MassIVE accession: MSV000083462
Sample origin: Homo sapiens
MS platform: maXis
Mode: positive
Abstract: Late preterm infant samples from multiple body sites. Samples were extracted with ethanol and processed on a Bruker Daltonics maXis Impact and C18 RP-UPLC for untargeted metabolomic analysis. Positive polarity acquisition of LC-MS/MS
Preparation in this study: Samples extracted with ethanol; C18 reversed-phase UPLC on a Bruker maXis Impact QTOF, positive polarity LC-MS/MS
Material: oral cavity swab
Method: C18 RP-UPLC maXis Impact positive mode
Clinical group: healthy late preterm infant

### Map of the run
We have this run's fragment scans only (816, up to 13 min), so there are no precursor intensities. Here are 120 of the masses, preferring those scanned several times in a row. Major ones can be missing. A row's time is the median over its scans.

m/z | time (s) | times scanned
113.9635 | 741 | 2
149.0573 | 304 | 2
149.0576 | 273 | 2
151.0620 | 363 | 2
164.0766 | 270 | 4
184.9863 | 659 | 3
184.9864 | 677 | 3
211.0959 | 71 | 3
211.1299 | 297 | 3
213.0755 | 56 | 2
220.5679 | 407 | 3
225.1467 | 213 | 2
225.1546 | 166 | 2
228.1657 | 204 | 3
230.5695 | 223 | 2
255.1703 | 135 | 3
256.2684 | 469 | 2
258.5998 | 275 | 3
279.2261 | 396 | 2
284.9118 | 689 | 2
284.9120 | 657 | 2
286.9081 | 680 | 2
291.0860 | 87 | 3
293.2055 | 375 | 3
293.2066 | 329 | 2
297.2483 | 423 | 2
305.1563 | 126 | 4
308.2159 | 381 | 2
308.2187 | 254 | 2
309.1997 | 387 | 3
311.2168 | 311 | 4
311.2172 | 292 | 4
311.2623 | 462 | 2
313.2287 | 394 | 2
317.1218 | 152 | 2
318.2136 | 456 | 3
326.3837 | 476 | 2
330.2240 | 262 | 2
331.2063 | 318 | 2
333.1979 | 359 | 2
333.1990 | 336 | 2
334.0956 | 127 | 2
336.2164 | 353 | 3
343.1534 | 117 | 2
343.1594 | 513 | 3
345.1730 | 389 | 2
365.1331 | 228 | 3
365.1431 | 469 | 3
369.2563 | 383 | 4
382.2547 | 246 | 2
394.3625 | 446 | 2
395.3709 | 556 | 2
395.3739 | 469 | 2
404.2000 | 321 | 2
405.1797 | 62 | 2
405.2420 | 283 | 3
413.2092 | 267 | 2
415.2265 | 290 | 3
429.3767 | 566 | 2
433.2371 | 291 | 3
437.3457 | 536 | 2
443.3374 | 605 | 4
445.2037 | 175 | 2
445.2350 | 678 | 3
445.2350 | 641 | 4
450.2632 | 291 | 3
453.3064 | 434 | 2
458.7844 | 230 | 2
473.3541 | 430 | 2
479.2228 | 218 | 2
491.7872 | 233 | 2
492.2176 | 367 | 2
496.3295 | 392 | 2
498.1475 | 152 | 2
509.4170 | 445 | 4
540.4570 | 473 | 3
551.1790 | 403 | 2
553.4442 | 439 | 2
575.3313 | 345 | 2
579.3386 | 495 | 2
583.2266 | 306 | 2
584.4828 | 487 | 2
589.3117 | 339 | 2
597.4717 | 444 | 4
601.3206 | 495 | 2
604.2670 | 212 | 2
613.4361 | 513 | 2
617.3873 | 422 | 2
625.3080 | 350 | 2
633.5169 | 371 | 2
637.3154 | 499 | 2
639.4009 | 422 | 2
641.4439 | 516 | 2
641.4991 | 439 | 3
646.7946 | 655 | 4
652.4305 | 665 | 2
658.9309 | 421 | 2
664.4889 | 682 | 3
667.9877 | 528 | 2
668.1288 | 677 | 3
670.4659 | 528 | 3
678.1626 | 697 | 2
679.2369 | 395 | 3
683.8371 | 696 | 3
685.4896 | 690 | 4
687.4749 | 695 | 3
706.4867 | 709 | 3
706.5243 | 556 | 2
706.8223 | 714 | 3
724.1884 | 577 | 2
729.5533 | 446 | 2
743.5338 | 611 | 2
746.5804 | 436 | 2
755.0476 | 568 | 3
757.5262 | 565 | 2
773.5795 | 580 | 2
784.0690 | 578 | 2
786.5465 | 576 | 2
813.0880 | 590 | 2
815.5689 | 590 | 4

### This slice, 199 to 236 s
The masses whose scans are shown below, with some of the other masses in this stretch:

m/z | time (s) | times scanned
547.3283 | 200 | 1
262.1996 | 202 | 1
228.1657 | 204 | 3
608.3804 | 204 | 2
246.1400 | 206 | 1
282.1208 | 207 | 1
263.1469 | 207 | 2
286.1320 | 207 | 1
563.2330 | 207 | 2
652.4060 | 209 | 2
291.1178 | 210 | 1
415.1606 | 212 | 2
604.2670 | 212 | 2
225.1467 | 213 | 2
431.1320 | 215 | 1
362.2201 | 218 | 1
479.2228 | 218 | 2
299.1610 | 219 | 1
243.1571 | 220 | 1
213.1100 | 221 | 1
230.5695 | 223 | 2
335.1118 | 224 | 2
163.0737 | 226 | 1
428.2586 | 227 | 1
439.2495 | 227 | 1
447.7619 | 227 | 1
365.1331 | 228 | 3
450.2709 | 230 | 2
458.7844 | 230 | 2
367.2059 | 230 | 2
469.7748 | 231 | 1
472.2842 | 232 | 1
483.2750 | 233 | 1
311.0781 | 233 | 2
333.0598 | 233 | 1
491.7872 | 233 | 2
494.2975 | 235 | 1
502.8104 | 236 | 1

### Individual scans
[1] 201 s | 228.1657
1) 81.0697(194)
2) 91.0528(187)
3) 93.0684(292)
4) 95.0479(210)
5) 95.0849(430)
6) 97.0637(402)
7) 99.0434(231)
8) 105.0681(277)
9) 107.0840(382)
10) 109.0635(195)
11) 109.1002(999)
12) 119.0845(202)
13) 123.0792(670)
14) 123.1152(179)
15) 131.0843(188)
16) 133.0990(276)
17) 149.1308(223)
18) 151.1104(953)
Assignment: C13H23O3+; most likely C13H22O3 as [M+H]+. No structure assigned. What was isolated is the M+1 isotope of that ion. Estimated probability 0.74.

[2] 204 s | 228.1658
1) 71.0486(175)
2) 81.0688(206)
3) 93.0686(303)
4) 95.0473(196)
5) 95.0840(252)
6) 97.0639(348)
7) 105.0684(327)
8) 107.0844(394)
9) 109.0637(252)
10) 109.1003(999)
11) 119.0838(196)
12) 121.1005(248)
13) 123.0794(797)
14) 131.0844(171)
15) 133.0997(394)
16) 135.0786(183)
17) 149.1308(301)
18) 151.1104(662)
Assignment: C13H23O3+; most likely C13H22O3 as [M+H]+. No structure assigned. What was isolated is the M+1 isotope of that ion. Estimated probability 0.74.

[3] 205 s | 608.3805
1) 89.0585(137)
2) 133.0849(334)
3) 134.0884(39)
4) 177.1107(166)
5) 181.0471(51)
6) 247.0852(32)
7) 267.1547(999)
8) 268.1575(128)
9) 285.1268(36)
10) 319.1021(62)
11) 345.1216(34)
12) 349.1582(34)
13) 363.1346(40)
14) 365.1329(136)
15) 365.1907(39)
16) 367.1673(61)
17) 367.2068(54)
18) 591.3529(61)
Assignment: Tentatively HO-PEG13-OH, OCCOCCOCCOCCOCCOCCOCCOCCOCCOCCOCCOCCOCCO (C26H54O14, [M+NH4]+). Estimated probability 0.70. Likely class: Organooxygen compounds.
Ranked candidates for C26H54O14 [M+NH4]+: HO-PEG13-OH, OCCOCCOCCOCCOCCOCCOCCOCCOCCOCCOCCOCCOCCO (70%) | other (30%)

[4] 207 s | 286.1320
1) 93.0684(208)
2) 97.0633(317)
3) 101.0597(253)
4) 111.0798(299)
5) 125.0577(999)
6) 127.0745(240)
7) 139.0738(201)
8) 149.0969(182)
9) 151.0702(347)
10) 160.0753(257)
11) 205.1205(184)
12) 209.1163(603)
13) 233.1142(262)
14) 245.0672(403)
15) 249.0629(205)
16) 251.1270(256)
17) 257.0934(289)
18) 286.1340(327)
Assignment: No confident formula. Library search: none.

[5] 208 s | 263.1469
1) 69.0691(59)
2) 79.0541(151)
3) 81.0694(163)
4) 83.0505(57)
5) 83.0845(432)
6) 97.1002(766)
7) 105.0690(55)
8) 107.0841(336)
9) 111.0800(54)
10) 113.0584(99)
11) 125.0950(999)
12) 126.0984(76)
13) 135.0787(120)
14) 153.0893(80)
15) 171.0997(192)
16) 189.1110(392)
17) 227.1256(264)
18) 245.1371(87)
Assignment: Level 3: C12H22O6 | [M+H]+ | MG 9:1;O2 or isomer.

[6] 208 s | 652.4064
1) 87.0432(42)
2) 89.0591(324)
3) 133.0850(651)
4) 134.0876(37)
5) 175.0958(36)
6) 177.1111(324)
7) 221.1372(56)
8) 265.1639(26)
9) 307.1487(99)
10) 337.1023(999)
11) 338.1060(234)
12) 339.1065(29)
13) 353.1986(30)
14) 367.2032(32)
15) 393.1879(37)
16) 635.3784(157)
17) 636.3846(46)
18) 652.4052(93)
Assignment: Precursor loses NH3 to 635.3784. Composition C28H62NO15+; not identified further. Estimated probability 0.98. Likely class: Organooxygen compounds.

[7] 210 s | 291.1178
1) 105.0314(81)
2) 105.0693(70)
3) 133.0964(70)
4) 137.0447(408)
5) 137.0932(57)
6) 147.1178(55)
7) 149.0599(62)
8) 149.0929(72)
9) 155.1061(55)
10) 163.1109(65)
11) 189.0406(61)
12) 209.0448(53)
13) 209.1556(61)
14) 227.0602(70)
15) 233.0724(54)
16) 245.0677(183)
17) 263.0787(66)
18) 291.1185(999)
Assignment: Ion formula probably C14H20NaO5+. This ion alone may not settle the call. Estimated probability 0.63.

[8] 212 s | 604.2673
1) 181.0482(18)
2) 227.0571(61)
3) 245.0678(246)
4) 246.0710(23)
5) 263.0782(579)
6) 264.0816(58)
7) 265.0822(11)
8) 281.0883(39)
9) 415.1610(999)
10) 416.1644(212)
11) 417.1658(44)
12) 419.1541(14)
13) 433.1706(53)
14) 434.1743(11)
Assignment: C30H39N5NaO7+; most likely C30H39N5O7 as [M+Na]+. No structure assigned. This ion alone may not settle the call. Estimated probability 0.71.

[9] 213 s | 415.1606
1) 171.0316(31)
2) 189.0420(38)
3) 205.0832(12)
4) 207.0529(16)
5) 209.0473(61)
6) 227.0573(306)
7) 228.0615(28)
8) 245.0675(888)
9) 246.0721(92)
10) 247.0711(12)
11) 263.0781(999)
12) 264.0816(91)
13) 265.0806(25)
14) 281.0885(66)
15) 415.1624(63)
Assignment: Ion formula probably C19H27O10+. May be an in-source fragment.

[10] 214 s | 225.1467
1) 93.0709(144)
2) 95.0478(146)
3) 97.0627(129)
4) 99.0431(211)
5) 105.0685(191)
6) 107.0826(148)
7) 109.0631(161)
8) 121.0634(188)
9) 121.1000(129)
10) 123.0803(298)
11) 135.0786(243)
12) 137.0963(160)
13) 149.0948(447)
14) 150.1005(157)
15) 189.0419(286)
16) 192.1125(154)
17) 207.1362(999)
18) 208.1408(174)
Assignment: C13H21O3+; most likely C13H20O3 as [M+H]+. No structure assigned. Estimated probability 0.96.

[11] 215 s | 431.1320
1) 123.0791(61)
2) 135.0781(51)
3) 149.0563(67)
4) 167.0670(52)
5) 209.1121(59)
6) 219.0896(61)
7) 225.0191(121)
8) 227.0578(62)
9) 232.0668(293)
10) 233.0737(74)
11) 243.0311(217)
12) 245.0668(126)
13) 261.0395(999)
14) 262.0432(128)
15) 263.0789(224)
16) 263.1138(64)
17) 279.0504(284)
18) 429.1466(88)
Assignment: No confident formula. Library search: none.

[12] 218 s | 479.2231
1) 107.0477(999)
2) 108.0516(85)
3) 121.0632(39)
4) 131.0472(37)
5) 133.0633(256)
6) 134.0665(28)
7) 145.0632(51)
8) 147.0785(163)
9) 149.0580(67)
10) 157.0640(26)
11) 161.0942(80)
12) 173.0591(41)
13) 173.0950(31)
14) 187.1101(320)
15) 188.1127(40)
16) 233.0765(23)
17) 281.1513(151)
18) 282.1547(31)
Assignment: Tentatively OCC1OC(OC(CCc2ccc(O)cc2)CC(O)CCc2ccc(O)cc2)C(O)C(O)C1O or a related isomer (C25H34O9, [M+H]+). Estimated probability 0.51.
Ranked candidates for C25H34O9 [M+H]+: OCC1OC(OC(CCc2ccc(O)cc2)CC(O)CCc2ccc(O)cc2)C(O)C(O)C1O (24%) | other (76%)

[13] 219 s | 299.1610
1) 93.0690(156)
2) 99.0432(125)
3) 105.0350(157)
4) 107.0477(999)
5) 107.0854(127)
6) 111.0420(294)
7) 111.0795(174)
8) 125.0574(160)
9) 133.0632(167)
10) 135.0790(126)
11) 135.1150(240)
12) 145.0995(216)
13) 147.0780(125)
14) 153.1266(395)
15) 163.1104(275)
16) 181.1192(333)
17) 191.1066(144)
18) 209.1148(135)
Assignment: Composition C19H23O3+; not identified further. A better scan would help confirm this. Estimated probability 0.91.

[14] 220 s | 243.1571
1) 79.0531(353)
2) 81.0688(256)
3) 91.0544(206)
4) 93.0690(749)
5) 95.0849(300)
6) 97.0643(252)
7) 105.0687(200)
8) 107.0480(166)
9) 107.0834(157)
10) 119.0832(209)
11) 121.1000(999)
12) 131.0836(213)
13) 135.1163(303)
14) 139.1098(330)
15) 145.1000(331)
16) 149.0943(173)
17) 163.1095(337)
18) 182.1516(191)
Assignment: Ion formula probably C13H23O4+. Estimated probability 0.70.

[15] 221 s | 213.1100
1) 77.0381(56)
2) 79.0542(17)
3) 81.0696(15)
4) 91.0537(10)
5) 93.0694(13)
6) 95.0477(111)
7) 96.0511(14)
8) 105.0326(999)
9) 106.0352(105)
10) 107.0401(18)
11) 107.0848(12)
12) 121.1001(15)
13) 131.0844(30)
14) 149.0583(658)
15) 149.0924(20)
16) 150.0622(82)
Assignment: Ion formula probably C11H17O4+. A better scan would help confirm this. Estimated probability 0.60.

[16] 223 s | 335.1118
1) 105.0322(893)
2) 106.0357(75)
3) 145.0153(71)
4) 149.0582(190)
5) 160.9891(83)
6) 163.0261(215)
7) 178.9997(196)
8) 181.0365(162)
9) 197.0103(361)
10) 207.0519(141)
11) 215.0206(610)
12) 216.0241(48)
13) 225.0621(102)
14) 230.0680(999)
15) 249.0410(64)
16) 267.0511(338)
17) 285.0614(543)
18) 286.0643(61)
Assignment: Likely metal adduct ion. Estimated probability 0.52.

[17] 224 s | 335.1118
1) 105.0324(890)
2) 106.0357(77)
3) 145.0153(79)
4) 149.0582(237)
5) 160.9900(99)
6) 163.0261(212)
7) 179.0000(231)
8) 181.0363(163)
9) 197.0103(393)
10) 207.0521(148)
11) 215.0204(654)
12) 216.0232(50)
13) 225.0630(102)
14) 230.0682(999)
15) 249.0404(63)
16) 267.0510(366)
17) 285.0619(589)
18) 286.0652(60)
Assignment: Likely metal adduct ion. Estimated probability 0.52.

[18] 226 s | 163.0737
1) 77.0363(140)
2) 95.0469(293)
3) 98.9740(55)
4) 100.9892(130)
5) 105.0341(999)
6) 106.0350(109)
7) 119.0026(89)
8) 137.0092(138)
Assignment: Ion formula probably C10H11O2+. A better scan would help confirm this. Estimated probability 0.64.
Ranked candidates for C10H10O2 [M+H]+: Benzoylacetone, CC(=O)CC(=O)c1ccccc1 (23%) | Allyl benzoate, C=CCOC(=O)c1ccccc1 (9%) | cyclopropyl benzoate, O=C(OC1CC1)c1ccccc1 (7%) | other (61%)

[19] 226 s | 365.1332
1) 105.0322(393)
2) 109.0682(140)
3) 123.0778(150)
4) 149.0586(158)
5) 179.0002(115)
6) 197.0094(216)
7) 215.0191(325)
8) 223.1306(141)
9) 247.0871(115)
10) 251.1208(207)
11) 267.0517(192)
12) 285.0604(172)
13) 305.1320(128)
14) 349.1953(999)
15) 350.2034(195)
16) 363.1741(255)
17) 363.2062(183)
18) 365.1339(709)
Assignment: Ion formula probably C20H22NaO5+. A better scan would help confirm this.

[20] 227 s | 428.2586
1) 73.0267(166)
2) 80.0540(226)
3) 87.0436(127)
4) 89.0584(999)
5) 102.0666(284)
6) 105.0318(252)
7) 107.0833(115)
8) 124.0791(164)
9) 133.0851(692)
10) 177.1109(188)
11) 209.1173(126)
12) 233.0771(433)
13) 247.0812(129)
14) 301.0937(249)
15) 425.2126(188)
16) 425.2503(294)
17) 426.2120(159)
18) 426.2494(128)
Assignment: Fragments with one fitting formula: 89.0584 C4H9O2+, 87.0436 C4H7O2+, 73.0267 C3H5O2+. Commonly read as 89.0584 (polyethylene glycol unit), though other structures fit. Tentative formulas, best first: C22H39NO5P+ 0.20. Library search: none.

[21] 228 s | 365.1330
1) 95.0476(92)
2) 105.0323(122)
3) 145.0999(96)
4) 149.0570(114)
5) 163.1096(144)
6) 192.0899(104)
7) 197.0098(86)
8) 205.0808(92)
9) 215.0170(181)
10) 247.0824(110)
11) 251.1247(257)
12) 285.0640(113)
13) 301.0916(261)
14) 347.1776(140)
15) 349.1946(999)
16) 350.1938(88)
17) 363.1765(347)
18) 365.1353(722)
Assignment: Ion formula probably C20H22NaO5+. A better scan would help confirm this.

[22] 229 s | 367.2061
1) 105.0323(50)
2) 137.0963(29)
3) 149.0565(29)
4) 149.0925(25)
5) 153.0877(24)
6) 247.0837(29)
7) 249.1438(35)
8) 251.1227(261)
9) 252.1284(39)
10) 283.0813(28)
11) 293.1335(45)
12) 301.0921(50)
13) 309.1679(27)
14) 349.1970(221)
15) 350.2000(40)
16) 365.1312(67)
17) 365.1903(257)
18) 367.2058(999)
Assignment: Ion formula probably C18H32NaO6+. Estimated probability 0.51.

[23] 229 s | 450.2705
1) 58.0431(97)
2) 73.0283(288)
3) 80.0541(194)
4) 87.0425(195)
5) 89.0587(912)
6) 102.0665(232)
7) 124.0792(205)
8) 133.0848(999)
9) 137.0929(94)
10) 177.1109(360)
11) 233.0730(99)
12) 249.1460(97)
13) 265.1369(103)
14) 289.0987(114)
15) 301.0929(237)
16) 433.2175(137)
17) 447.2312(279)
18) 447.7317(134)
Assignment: Fragments with one fitting formula: 89.0587 C4H9O2+, 87.0425 C4H7O2+, 73.0283 C3H5O2+. Commonly read as 89.0587 (polyethylene glycol unit), though other structures fit. No confident formula. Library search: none.

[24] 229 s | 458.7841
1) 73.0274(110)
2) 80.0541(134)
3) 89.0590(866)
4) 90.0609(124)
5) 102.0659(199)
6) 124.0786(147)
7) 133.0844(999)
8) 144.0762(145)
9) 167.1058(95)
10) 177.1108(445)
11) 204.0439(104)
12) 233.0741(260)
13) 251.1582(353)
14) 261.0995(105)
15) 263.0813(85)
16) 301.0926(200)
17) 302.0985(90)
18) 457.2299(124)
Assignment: Fragments with one fitting formula: 89.0590 C4H9O2+, 73.0274 C3H5O2+. Commonly read as 89.0590 (polyethylene glycol unit), though other structures fit. No confident formula. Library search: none.

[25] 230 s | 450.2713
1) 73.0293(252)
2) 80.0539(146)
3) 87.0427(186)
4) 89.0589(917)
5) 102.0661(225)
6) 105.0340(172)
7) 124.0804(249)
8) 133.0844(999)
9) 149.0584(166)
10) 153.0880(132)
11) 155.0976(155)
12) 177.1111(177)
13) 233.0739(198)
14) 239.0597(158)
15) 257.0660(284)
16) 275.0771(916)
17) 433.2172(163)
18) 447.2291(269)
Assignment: Fragments with one fitting formula: 89.0589 C4H9O2+, 87.0427 C4H7O2+, 73.0293 C3H5O2+. Commonly read as 89.0589 (polyethylene glycol unit), though other structures fit. No confident formula. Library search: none.

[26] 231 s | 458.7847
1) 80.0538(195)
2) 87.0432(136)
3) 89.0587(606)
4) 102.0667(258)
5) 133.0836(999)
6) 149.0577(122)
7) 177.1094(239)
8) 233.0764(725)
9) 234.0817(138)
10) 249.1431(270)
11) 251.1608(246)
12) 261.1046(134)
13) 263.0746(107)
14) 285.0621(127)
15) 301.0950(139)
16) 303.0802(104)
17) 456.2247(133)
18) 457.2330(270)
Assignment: Fragments with one fitting formula: 89.0587 C4H9O2+, 87.0432 C4H7O2+. Commonly read as 89.0587 (polyethylene glycol unit), though other structures fit. No confident formula. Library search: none.

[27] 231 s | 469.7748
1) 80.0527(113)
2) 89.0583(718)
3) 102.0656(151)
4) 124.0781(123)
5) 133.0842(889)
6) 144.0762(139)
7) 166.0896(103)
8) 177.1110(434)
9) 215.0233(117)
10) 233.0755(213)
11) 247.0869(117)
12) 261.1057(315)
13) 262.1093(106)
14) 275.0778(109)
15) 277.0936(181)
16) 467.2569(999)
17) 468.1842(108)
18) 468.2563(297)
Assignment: Fragments with one fitting formula: 89.0583 C4H9O2+. Commonly read as 89.0583 (polyethylene glycol unit), though other structures fit. No confident formula. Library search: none.

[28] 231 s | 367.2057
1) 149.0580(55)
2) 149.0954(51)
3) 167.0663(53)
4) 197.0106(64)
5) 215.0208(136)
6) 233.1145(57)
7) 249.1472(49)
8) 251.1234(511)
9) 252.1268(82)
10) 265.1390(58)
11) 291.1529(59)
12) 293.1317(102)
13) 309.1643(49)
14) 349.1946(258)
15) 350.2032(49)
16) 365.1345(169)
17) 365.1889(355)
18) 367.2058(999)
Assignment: Precursor loses H2O to 349.1946. Ion formula probably C18H32NaO6+. Estimated probability 0.51.

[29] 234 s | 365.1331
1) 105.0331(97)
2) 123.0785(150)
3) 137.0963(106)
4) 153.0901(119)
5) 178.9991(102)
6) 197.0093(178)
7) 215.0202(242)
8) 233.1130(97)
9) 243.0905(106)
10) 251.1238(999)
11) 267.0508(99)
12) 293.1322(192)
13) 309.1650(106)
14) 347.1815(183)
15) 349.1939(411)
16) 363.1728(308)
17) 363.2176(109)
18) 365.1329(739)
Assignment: Ion formula probably C20H22NaO5+. This ion alone may not settle the call.

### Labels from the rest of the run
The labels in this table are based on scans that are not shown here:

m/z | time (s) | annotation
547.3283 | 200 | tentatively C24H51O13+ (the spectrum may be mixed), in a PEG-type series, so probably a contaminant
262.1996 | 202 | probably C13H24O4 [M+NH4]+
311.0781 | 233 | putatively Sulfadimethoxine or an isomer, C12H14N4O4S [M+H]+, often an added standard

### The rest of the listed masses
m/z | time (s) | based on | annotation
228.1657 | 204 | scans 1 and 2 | perhaps an isotope peak of C13H23O3+
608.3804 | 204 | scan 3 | tentatively HO-PEG13-OH, C26H54O14 [M+NH4]+, usually a lab contaminant
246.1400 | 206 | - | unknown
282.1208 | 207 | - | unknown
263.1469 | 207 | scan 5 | tentatively MG 9:1;O2 or an isomer, C12H22O6 [M+H]+
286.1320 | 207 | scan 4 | unknown
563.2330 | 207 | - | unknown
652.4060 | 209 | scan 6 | C28H62NO15+
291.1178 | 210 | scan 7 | tentatively C14H20NaO5+
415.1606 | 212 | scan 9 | tentatively C19H27O10+
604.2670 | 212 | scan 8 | probably C30H39N5O7 [M+Na]+
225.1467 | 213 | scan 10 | probably C13H20O3 [M+H]+
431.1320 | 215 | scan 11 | unknown
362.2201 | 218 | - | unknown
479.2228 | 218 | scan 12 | tentatively OCC1OC(OC(CCc2ccc(O)cc2)CC(O)CCc2ccc(O)cc2)C(O)C(O)C1O or an isomer, C25H34O9 [M+H]+
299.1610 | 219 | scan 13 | probably C19H23O3+
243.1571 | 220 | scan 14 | tentatively C13H23O4+
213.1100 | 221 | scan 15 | tentatively C11H17O4+
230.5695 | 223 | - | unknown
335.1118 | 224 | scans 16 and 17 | probably a metal adduct ion
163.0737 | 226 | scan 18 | tentatively C10H11O2+
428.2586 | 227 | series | likely an ethoxylated polymer, in a series with steps of C2H4O
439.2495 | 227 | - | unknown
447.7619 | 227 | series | likely an ethoxylated polymer, in a series with steps of C2H4O
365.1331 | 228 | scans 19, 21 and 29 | tentatively C20H22NaO5+
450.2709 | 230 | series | likely an ethoxylated polymer, in a series with steps of C2H4O
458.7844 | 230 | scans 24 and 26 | unknown
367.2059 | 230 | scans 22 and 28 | tentatively C18H32NaO6+
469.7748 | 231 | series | likely an ethoxylated polymer, in a series with steps of C2H4O
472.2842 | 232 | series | likely an ethoxylated polymer, in a series with steps of C2H4O
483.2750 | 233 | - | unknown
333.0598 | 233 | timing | probably [M+Na]+ of the molecule that gives 311.0781 (putatively Sulfadimethoxine or an isomer), often an added standard
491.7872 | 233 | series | likely an ethoxylated polymer, in a series with steps of C2H4O
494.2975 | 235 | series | likely an ethoxylated polymer, in a series with steps of C2H4O
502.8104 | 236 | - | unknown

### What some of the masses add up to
- At 233 s, 2 masses probably come from one molecule, putatively Sulfadimethoxine or an isomer (C12H14N4O4S), often an added standard: 311.0781 [M+H]+ and 333.0598 [M+Na]+.